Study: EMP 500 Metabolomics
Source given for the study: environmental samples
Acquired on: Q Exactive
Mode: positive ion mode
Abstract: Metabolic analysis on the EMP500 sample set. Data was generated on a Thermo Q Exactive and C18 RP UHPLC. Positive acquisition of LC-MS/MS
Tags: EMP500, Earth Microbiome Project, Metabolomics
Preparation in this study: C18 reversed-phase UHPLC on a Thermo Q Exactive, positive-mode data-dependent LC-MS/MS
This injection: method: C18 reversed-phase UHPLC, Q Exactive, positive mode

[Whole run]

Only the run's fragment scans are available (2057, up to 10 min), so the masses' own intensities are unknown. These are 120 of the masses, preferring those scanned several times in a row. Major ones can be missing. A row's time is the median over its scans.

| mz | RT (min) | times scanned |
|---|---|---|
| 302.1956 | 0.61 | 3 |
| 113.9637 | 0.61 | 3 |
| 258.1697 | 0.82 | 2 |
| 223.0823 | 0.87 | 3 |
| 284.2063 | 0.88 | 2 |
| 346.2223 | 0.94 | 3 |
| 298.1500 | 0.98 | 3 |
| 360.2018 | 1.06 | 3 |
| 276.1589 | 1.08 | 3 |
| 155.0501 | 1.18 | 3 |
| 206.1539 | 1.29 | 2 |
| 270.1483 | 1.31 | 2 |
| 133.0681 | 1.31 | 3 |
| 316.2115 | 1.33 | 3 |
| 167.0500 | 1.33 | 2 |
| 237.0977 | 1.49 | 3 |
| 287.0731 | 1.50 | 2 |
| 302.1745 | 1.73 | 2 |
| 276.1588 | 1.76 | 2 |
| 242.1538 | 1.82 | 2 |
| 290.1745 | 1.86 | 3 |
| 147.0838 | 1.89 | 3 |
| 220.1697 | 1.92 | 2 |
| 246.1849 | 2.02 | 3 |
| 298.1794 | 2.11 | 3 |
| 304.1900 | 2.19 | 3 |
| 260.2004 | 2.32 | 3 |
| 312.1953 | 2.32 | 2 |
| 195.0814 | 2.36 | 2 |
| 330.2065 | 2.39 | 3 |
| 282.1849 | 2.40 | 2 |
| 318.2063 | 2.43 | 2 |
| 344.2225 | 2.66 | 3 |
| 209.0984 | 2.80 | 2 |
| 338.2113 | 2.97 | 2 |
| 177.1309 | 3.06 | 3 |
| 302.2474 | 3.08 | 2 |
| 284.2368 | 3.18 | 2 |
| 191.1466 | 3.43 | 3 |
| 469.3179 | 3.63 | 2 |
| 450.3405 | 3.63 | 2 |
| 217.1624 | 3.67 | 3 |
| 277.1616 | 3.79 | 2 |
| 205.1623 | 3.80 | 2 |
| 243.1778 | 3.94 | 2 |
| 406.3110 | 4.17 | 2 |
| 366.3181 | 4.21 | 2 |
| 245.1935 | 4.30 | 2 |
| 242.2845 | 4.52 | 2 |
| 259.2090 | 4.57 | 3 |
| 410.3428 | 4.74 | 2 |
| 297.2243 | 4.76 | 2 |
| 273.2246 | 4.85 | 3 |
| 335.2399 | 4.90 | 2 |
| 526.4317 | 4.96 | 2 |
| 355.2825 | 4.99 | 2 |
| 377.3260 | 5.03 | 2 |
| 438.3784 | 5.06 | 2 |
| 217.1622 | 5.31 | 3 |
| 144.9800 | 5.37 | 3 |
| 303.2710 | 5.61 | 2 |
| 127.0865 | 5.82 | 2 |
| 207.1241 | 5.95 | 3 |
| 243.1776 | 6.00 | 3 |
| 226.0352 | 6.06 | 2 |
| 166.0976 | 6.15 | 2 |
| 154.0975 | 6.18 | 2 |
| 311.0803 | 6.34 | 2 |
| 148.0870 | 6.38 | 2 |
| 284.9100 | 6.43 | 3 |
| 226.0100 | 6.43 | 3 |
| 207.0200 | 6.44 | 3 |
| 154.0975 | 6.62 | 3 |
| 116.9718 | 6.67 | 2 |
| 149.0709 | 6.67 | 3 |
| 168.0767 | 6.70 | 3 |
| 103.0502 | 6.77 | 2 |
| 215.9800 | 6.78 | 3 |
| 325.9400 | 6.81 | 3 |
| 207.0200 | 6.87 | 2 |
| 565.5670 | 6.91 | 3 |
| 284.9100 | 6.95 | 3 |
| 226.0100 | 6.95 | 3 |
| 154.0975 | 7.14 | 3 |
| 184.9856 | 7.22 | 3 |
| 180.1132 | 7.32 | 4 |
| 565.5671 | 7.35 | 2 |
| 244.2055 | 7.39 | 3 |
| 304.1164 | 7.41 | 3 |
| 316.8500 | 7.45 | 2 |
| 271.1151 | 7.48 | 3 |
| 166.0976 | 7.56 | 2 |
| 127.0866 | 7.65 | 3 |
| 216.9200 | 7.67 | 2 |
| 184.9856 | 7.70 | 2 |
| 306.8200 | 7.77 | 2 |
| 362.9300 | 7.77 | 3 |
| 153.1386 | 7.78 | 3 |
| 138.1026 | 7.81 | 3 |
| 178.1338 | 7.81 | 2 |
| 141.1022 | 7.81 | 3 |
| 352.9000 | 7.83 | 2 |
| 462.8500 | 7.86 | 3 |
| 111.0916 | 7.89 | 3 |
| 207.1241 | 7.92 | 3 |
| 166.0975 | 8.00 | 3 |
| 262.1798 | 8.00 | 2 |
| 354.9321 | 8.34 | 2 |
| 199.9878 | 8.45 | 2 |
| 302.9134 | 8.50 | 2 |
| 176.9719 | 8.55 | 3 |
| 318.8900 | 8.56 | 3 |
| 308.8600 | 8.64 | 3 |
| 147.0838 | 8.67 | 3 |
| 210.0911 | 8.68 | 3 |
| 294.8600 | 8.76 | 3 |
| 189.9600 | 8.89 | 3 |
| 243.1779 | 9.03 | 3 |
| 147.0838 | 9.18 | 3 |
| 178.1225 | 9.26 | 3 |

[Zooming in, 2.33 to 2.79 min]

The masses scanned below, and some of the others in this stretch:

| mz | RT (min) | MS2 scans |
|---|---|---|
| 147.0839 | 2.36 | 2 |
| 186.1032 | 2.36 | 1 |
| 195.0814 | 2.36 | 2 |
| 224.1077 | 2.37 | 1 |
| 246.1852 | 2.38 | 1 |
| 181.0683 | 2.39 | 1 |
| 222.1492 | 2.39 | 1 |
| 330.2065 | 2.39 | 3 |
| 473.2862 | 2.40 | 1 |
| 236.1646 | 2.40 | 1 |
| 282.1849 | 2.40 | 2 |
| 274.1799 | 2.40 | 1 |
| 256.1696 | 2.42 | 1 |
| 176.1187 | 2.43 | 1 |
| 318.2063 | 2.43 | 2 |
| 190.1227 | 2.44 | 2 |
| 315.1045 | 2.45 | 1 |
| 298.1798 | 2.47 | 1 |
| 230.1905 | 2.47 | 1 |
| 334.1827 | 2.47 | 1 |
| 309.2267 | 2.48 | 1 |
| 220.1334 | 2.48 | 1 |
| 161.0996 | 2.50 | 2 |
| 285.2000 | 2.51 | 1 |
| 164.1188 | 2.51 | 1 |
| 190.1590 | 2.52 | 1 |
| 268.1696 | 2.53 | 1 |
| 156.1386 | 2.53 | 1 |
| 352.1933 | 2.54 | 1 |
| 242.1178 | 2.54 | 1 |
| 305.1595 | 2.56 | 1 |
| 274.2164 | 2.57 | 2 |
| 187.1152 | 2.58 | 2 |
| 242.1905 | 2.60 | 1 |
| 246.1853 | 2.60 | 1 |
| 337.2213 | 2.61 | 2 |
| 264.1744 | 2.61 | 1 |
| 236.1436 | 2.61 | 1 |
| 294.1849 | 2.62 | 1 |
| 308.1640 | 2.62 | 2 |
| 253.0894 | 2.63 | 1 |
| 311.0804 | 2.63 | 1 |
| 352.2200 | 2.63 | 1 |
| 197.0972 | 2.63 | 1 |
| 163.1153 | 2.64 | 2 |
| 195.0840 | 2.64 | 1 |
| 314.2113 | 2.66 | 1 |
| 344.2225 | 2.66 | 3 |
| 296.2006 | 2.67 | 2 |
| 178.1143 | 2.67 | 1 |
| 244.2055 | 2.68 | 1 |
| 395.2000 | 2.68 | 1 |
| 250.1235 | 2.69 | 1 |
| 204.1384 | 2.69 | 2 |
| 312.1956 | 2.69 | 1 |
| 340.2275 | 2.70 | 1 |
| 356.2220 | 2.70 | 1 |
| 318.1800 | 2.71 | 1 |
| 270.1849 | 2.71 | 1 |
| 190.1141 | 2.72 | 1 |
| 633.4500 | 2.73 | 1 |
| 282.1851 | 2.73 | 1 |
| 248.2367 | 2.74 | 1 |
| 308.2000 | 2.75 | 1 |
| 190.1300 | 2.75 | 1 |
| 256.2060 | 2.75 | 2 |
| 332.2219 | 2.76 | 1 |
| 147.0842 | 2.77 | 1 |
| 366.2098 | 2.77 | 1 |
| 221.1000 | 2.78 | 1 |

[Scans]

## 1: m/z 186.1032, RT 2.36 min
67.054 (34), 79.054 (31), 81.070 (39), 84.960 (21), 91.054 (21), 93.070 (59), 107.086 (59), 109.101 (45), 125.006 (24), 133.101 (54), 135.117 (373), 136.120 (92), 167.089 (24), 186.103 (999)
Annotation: Low-mass fragments fit 135.117 C10H15+, 133.101 C10H13+, 109.101 C8H13+, 107.086 C8H11+, 93.070 C7H9+, 91.054 C7H7+, 81.070 C6H9+, 79.054 C6H7+, 67.054 C5H7+.

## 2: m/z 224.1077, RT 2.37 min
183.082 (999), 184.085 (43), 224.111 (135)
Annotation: Tentative formulas, best first: C15H14NO+ 0.96. Top candidate: [M+H]+ of C15H13NO.

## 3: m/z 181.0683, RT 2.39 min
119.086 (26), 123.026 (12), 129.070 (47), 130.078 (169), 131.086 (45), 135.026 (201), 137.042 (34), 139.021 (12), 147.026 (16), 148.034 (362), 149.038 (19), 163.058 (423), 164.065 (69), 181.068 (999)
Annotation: Composition C10H13OS+; not identified further.
Annotated peaks: 119.086 C9H11+ (loss of CH2OS) | 129.070 C10H9+ | 130.078 C10H10+• | 131.086 C10H11+ (loss of H2OS) | 135.026 C8H7S+ (loss of C2H6O) | 137.042 C8H9S+ (loss of C2H4O) | 148.034 C9H8S+• | 163.058 C10H11S+ (loss of H2O) | 164.065 C10H12S+• | 181.068 precursor

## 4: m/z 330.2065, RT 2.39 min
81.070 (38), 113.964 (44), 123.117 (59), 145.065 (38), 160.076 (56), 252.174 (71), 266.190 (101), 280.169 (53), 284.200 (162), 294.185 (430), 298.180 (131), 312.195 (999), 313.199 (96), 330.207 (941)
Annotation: C20H28NO3+; most likely C20H27NO3 as [M+H]+. No structure assigned.
Annotated peaks: 123.117 C9H15+ | 160.076 C10H10NO+ | 252.174 C18H22N+ (loss of C2H6O3) | 266.190 C19H24N+ (loss of CH2O2 + H2O) | 280.169 C19H22NO+ | 284.200 C19H26NO+ (loss of CH2O2) | 294.185 C20H24NO+ (loss of 2 H2O) | 298.180 C19H24NO2+ (loss of CH4O) | 312.195 C20H26NO2+ (loss of H2O) | 330.207 precursor

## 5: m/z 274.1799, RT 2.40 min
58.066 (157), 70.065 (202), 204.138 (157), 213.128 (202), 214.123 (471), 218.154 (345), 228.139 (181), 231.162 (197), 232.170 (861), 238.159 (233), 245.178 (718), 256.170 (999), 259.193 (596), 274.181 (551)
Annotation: C17H24NO2+; most likely C17H23NO2 as [M+H]+. No structure assigned.
Annotated peaks: 58.066 C3H8N+ | 70.065 C4H8N+ | 204.138 C13H18NO+ (loss of C4H6O) | 213.128 C15H17O+ (loss of C2H7NO) | 214.123 C14H16NO+ (loss of C3H8O) | 218.154 C14H20NO+ (loss of C3H4O) | 228.139 C15H18NO+ (loss of C2H6O) | 231.162 C15H21NO+• | 232.170 C15H22NO+ (loss of C2H2O) | 238.159 C17H20N+ (loss of 2 H2O) | 245.178 C16H23NO+• | 256.170 C17H22NO+ (loss of H2O) | 274.181 precursor

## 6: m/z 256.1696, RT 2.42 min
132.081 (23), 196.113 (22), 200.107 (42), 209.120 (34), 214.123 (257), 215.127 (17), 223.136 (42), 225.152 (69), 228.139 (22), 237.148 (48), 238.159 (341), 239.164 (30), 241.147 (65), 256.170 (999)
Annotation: Elutes with scan 5, and together they fit one molecule, C17H23NO2, as [M+H]+ there and [M+H-H2O]+ here. So this ion is probably C17H22NO+.
Annotated peaks: 132.081 C9H10N+ | 196.113 C14H14N+ (loss of C3H8O) | 200.107 C13H14NO+ (loss of C4H8) | 214.123 C14H16NO+ (loss of C3H6) | 223.136 C16H17N+• | 225.152 C16H19N+• | 228.139 C15H18NO+ (loss of C2H4) | 238.159 C17H20N+ (loss of H2O) | 241.147 C16H19NO+• | 256.170 precursor

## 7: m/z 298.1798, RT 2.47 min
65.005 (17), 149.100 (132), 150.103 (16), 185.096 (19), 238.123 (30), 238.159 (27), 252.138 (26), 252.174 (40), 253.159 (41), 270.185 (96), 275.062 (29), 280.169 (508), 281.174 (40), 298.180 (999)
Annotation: C19H24NO2+; most likely C19H23NO2 as [M+H]+. No structure assigned.
Annotated peaks: 238.123 C16H16NO+ (loss of C3H8O) | 238.159 C17H20N+ (loss of C2H4O2) | 252.138 C17H18NO+ (loss of C2H6O) | 252.174 C18H22N+ (loss of CH2O2) | 253.159 C18H21O+ (loss of CH3NO) | 270.185 C18H24NO+ (loss of CO) | 280.169 C19H22NO+ (loss of H2O) | 298.180 precursor

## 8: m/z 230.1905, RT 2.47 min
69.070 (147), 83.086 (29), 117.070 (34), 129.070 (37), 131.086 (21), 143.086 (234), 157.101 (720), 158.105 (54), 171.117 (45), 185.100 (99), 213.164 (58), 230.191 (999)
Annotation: Composition C16H24N+; not identified further.
Annotated peaks: 69.070 C5H9+ | 117.070 C9H9+ | 129.070 C10H9+ | 143.086 C11H11+ (loss of C5H13N) | 157.101 C12H13+ (loss of C4H11N) | 171.117 C13H15+ (loss of C3H9N) | 213.164 C16H21+ (loss of NH3) | 230.191 precursor

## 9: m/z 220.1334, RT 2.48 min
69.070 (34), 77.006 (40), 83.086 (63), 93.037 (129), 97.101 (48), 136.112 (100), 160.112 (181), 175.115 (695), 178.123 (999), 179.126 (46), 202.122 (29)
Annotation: C13H18NO2+; most likely C13H17NO2 as [M+H]+. No structure assigned.
Annotated peaks: 83.086 C6H11+ | 97.101 C7H13+ | 136.112 C9H14N+ (loss of C4H4O2) | 160.112 C11H14N+ (loss of C2H4O2) | 178.123 C11H16NO+ (loss of C2H2O)

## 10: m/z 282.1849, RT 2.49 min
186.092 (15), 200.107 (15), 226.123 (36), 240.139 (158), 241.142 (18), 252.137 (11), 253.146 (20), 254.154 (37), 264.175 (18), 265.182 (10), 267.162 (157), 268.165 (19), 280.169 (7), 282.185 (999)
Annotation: C19H24NO+; most likely C19H23NO as [M+H]+. No structure assigned.
Annotated peaks: 186.092 C12H12NO+ (loss of C7H12) | 200.107 C13H14NO+ (loss of C6H10) | 226.123 C15H16NO+ (loss of C4H8) | 240.139 C16H18NO+ (loss of C3H6) | 252.137 C17H18NO+ (loss of C2H6) | 253.146 C17H19NO+• | 254.154 C17H20NO+ (loss of C2H4) | 264.175 C19H22N+ (loss of H2O) | 267.162 C18H21NO+• | 282.185 precursor

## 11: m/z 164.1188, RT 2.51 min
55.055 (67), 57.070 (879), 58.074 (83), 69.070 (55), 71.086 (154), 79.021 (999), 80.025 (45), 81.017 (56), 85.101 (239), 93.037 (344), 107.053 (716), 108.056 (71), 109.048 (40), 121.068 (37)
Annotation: C8H19OS+; most likely C8H18OS as [M+H]+. No structure assigned. The selected precursor is its M+1 isotope peak.

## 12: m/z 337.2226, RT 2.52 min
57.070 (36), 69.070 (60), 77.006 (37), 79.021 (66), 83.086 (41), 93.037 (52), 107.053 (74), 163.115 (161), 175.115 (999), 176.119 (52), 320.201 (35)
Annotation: Ion formula probably C16H33O7+. This ion alone may not settle the call. Much of the strong signal is not assigned to this ion.

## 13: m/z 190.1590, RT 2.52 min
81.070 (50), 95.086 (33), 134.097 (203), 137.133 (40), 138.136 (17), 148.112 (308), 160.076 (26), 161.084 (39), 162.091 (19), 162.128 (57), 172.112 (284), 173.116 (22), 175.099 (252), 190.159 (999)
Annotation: Composition C13H20N+; not identified further.
Annotated peaks: 81.070 C6H9+ | 95.086 C7H11+ (loss of C6H9N) | 134.097 C9H12N+ (loss of C4H8) | 137.133 C10H17+ (loss of C3H3N) | 148.112 C10H14N+ (loss of C3H6) | 162.128 C11H16N+ (loss of C2H4) | 190.159 precursor

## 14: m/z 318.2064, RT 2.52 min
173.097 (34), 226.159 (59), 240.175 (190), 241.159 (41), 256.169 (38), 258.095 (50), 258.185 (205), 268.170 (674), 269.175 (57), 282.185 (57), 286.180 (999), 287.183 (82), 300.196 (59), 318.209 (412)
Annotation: Composition C19H28NO3+; not identified further.
Annotated peaks: 226.159 C16H20N+ (loss of C3H8O3) | 240.175 C17H22N+ (loss of C2H6O3) | 241.159 C17H21O+ (loss of C2H7NO2) | 258.185 C17H24NO+ (loss of C2H4O2) | 268.170 C18H22NO+ | 282.185 C19H24NO+ (loss of 2 H2O) | 286.180 C18H24NO2+ (loss of CH4O) | 300.196 C19H26NO2+ (loss of H2O) | 318.209 precursor

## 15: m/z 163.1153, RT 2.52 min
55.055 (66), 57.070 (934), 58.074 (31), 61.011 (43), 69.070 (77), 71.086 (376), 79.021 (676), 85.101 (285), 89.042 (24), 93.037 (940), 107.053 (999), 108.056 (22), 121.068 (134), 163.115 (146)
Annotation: C8H19OS+; most likely C8H18OS as [M+H]+. No structure assigned.
Annotated peaks: 55.055 C4H7+ | 57.070 C4H9+ | 61.011 C2H5S+ | 69.070 C5H9+ | 71.086 C5H11+ (loss of C3H8OS) | 79.021 C2H7OS+ (loss of C6H12) | 85.101 C6H13+ (loss of C2H6OS) | 93.037 C3H9OS+ (loss of C5H10) | 107.053 C4H11OS+ (loss of C4H8) | 121.068 C5H13OS+ (loss of C3H6) | 163.115 precursor

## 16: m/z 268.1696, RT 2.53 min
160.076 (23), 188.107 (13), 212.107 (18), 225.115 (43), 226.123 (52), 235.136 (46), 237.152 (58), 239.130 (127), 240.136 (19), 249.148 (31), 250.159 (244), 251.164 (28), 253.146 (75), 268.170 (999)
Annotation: Composition C18H22NO+; not identified further.
Annotated peaks: 160.076 C10H10NO+ | 188.107 C12H14NO+ (loss of C6H8) | 212.107 C14H14NO+ (loss of C4H8) | 225.115 C15H15NO+• | 226.123 C15H16NO+ (loss of C3H6) | 235.136 C17H17N+• | 237.152 C17H19N+• | 239.130 C16H17NO+• | 250.159 C18H20N+ (loss of H2O) | 253.146 C17H19NO+• | 268.170 precursor

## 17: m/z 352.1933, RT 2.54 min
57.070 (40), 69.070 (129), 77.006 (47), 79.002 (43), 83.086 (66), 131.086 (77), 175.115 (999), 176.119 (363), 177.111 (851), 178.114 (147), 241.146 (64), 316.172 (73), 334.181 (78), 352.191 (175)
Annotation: Low-mass fragments fit 131.086 C10H11+, 83.086 C6H11+, 69.070 C5H9+.

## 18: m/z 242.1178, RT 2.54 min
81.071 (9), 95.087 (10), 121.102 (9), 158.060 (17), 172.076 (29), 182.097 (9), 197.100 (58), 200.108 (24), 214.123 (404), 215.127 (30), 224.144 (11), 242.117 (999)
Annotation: C15H16NO2+; most likely C15H15NO2 as [M+H]+. No structure assigned.
Annotated peaks: 158.060 C10H8NO+ (loss of C5H8O) | 172.076 C11H10NO+ (loss of C4H6O) | 200.108 C13H14NO+ (loss of C2H2O) | 214.123 C14H16NO+ (loss of CO) | 242.117 precursor

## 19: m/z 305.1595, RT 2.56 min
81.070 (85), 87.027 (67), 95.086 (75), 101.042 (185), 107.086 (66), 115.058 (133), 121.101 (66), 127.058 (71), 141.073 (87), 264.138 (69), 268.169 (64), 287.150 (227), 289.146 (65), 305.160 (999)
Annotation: Precursor loses H2O to 287.150. Low-mass fragments fit 121.101 C9H13+, 107.086 C8H11+, 95.086 C7H11+, 81.070 C6H9+.

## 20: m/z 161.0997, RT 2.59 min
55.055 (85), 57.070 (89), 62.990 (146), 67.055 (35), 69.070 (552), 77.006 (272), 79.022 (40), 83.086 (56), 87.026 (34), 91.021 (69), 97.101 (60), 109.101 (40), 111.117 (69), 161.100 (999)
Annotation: C8H17OS+; most likely C8H16OS as [M+H]+. No structure assigned.
Candidates for C8H16OS [M+H]+, with the chance of each: 1-sulfinyloctane, CCCCCCCC=S=O, p=22% | 3-butyl-1-oxido-2,3,4,5-tetrahydrothiophen-1-ium, CCCCC1CC[S+]([O-])C1, p=4% | 2,4,6-trimethylthiane 1-oxide, CC1CC(C)S(=O)C(C)C1, p=4% | not listed, p=70%
Annotated peaks: 55.055 C4H7+ | 57.070 C4H9+ | 62.990 CH3OS+ (loss of C7H14) | 67.055 C5H7+ | 69.070 C5H9+ (loss of C3H8OS) | 77.006 C2H5OS+ (loss of C6H12) | 79.022 C2H7OS+ (loss of C6H10) | 83.086 C6H11+ (loss of C2H6OS) | 87.026 C4H7S+ (loss of C4H10O) | 91.021 C3H7OS+ (loss of C5H10) | 97.101 C7H13+ (loss of CH4OS) | 109.101 C8H13+ | 111.117 C8H15+ (loss of H2OS) | 161.100 precursor

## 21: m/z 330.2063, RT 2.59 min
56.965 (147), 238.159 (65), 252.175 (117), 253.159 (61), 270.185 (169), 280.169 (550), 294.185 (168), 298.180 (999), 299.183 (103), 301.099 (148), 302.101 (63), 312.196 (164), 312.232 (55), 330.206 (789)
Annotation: C20H28NO3+; most likely C20H27NO3 as [M+H]+. No structure assigned.
Annotated peaks: 238.159 C17H20N+ (loss of C3H8O3) | 252.175 C18H22N+ (loss of C2H6O3) | 253.159 C18H21O+ (loss of C2H7NO2) | 270.185 C18H24NO+ (loss of C2H4O2) | 280.169 C19H22NO+ | 294.185 C20H24NO+ (loss of 2 H2O) | 298.180 C19H24NO2+ (loss of CH4O) | 312.196 C20H26NO2+ (loss of H2O) | 330.206 precursor

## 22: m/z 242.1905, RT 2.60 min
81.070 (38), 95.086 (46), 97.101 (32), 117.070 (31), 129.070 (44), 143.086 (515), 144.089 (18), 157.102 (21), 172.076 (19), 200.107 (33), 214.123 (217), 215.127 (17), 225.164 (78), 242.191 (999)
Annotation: Composition C17H24N+; not identified further.
Annotated peaks: 81.070 C6H9+ | 95.086 C7H11+ | 97.101 C7H13+ | 117.070 C9H9+ | 129.070 C10H9+ | 143.086 C11H11+ (loss of C6H13N) | 157.102 C12H13+ (loss of C5H11N) | 225.164 C17H21+ (loss of NH3) | 242.191 precursor

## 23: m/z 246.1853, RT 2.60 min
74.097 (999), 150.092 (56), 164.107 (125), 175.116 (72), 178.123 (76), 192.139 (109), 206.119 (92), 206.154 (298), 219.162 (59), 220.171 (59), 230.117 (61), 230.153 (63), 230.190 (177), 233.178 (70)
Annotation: C16H24NO+; most likely C16H23NO as [M+H]+. No structure assigned.
Annotated peaks: 74.097 C4H12N+ | 150.092 C9H12NO+ (loss of C7H12) | 164.107 C10H14NO+ (loss of C6H10) | 178.123 C11H16NO+ (loss of C5H8) | 192.139 C12H18NO+ (loss of C4H6) | 206.154 C13H20NO+ (loss of C3H4) | 220.171 C14H22NO+ (loss of C2H2)

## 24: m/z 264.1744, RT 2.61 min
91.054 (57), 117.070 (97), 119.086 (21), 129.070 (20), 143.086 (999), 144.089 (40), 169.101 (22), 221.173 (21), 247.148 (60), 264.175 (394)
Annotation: Composition C19H22N+; not identified further.
Annotated peaks: 91.054 C7H7+ | 117.070 C9H9+ | 143.086 C11H11+ | 247.148 C19H19+ (loss of NH3) | 264.175 precursor

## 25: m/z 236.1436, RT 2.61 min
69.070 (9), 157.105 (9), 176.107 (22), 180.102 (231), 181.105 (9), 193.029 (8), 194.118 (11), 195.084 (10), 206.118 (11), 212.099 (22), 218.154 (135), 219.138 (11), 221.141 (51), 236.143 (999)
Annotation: Composition C17H18N+; not identified further. This ion alone may not settle the call.

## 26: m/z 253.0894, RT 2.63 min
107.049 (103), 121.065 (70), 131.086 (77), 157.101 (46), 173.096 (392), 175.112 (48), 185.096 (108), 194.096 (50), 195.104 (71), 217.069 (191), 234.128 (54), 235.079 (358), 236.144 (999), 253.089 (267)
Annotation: Ion formula probably C13H17O3S+.
Annotated peaks: 107.049 C7H7O+ | 121.065 C8H9O+ | 131.086 C10H11+ | 157.101 C12H13+ (loss of CH4O3S) | 173.096 C12H13O+ (loss of CH4O2S) | 175.112 C12H15O+ (loss of CH2O2S) | 185.096 C13H13O+ | 217.069 C13H13OS+ (loss of 2 H2O) | 235.079 C13H15O2S+ (loss of H2O) | 253.089 precursor

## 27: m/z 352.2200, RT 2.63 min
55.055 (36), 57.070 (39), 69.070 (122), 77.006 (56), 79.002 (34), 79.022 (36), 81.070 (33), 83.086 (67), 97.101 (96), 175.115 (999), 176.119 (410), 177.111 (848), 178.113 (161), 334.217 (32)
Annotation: Low-mass fragments fit 97.101 C7H13+, 83.086 C6H11+, 69.070 C5H9+.

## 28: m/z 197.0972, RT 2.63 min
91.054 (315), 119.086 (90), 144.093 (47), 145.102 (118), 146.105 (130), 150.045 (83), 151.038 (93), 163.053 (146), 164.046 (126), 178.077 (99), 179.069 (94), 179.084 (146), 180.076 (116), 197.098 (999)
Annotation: Composition C9H18NaOS+; not identified further. This ion alone may not settle the call.

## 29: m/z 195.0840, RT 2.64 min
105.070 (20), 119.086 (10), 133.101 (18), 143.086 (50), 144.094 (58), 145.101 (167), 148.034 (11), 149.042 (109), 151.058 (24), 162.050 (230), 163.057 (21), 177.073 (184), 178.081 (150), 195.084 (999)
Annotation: Composition C11H15OS+; not identified further.
Annotated peaks: 105.070 C8H9+ (loss of C3H6OS) | 119.086 C9H11+ (loss of C2H4OS) | 133.101 C10H13+ (loss of CH2OS) | 143.086 C11H11+ | 144.094 C11H12+• | 145.101 C11H13+ (loss of H2OS) | 149.042 C9H9S+ (loss of C2H6O) | 151.058 C9H11S+ (loss of C2H4O) | 162.050 C10H10S+• | 163.057 C10H11S+ (loss of CH4O) | 177.073 C11H13S+ (loss of H2O) | 178.081 C11H14S+• | 195.084 precursor

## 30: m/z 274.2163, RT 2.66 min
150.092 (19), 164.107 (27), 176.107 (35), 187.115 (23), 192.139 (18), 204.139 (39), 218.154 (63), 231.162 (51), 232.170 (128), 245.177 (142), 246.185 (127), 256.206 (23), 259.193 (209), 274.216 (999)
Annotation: Composition C18H28NO+; not identified further.
Annotated peaks: 150.092 C9H12NO+ | 164.107 C10H14NO+ | 176.107 C11H14NO+ (loss of C7H14) | 192.139 C12H18NO+ (loss of C6H10) | 204.139 C13H18NO+ (loss of C5H10) | 218.154 C14H20NO+ (loss of C4H8) | 231.162 C15H21NO+• | 232.170 C15H22NO+ (loss of C3H6) | 245.177 C16H23NO+• | 246.185 C16H24NO+ (loss of C2H4) | 256.206 C18H26N+ (loss of H2O) | 259.193 C17H25NO+• | 274.216 precursor

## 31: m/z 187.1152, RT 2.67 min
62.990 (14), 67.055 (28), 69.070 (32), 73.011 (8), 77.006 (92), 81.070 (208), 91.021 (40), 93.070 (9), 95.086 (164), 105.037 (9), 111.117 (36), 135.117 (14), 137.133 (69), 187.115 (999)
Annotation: Composition C10H19OS+; not identified further.
Annotated peaks: 62.990 CH3OS+ | 67.055 C5H7+ | 69.070 C5H9+ | 73.011 C3H5S+ | 77.006 C2H5OS+ | 81.070 C6H9+ | 91.021 C3H7OS+ (loss of C7H12) | 93.070 C7H9+ | 95.086 C7H11+ (loss of C3H8OS) | 105.037 C4H9OS+ (loss of C6H10) | 111.117 C8H15+ (loss of C2H4OS) | 135.117 C10H15+ | 137.133 C10H17+ (loss of H2OS) | 187.115 precursor

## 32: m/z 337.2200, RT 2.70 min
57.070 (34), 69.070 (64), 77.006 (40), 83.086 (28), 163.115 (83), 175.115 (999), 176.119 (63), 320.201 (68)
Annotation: Tentative formulas, best first: C20H33O2S+ 0.72. If C20H33O2S+: peaks explained: 175.115 C9H19OS+, 163.115 C8H19OS+, 69.070 C5H9+.

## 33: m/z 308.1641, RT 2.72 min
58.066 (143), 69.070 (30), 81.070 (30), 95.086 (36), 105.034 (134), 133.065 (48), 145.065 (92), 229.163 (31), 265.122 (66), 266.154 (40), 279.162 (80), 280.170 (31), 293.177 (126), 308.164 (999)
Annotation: Ion formula probably C20H22NO2+.
Annotated peaks: 58.066 C3H8N+ | 69.070 C5H9+ | 81.070 C6H9+ | 95.086 C7H11+ | 105.034 C7H5O+ | 133.065 C9H9O+ | 145.065 C10H9O+ | 265.122 C18H17O2+ (loss of C2H5N) | 266.154 C18H20NO+ (loss of C2H2O) | 279.162 C19H21NO+• | 280.170 C19H22NO+ (loss of CO) | 308.164 precursor

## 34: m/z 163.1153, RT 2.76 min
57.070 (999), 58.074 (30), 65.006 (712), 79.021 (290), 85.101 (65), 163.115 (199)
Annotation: C8H19OS+; most likely C8H18OS as [M+H]+. No structure assigned.
Annotated peaks: 57.070 C4H9+ | 65.006 CH5OS+ (loss of C7H14) | 79.021 C2H7OS+ (loss of C6H12) | 85.101 C6H13+ (loss of C2H6OS) | 163.115 precursor

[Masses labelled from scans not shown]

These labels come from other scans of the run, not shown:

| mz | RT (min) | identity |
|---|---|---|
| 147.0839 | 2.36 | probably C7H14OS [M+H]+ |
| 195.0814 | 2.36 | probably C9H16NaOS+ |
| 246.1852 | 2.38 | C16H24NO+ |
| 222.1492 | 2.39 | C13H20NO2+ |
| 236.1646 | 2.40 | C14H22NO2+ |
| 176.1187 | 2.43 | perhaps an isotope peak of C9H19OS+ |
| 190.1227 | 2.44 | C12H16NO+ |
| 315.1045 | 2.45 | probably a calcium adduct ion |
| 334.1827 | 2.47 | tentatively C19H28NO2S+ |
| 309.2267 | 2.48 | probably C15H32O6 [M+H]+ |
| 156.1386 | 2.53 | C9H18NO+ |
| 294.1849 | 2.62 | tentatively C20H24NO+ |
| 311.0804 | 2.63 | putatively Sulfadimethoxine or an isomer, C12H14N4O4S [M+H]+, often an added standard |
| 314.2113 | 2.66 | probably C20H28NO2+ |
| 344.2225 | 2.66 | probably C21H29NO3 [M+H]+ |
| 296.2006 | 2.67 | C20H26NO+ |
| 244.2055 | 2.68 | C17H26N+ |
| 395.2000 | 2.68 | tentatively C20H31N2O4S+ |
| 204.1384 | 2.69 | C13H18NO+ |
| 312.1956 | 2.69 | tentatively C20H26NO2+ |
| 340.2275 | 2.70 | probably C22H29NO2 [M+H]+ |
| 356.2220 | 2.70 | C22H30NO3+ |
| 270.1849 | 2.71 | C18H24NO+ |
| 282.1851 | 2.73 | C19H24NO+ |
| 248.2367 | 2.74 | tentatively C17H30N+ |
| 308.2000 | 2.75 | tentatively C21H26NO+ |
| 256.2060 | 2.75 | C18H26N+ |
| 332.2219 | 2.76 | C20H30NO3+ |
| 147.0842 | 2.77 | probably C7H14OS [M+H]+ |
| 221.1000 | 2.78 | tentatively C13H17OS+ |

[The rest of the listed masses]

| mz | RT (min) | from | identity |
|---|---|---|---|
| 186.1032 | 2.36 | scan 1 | unlabelled |
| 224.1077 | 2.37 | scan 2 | unlabelled |
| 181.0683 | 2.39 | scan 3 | C10H13OS+ |
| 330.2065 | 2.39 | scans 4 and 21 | probably C20H27NO3 [M+H]+ |
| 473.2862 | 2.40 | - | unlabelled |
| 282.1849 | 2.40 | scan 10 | probably C19H23NO [M+H]+ |
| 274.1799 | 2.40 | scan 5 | probably C17H23NO2 [M+H]+ |
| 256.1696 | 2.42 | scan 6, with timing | probably [M+H-H2O]+ of the molecule that gives 274.1799 (C17H23NO2) |
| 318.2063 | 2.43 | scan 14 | C19H28NO3+ |
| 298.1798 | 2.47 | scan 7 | probably C19H23NO2 [M+H]+ |
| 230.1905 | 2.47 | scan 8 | C16H24N+ |
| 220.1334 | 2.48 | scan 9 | probably C13H17NO2 [M+H]+ |
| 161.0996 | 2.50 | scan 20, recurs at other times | probably C8H16OS [M+H]+ (perhaps background, or a peak's tail) |
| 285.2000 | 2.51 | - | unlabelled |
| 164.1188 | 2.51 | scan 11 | perhaps an isotope peak of C8H19OS+ |
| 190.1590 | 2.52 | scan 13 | C13H20N+ |
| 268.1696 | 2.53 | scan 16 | C18H22NO+ |
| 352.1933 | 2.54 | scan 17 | unlabelled |
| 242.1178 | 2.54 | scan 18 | probably C15H15NO2 [M+H]+ |
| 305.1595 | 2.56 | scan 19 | unlabelled |
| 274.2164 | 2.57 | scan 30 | C18H28NO+ |
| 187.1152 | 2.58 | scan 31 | C10H19OS+ |
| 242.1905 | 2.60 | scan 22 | C17H24N+ |
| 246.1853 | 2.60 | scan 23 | probably C16H23NO [M+H]+ |
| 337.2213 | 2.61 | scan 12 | tentatively C16H33O7+ (the spectrum may be mixed) |
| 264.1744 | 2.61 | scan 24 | C19H22N+ |
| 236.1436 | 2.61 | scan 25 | probably C17H18N+ |
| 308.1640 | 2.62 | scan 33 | tentatively C20H22NO2+ |
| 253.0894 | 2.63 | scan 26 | tentatively C13H17O3S+ |
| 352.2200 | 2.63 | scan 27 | unlabelled |
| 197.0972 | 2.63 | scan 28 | probably C9H18NaOS+ |
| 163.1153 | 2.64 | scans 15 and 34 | probably C8H18OS [M+H]+ |
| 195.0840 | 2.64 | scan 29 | C11H15OS+ |
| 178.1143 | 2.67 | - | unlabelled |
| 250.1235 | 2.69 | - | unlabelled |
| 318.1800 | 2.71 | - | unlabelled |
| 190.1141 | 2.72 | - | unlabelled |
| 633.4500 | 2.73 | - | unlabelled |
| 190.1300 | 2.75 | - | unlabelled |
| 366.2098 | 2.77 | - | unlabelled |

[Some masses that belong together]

- At 2.40 min, 2 masses probably come from one molecule, C17H23NO2: 274.1799 [M+H]+ and 256.1696 [M+H-H2O]+.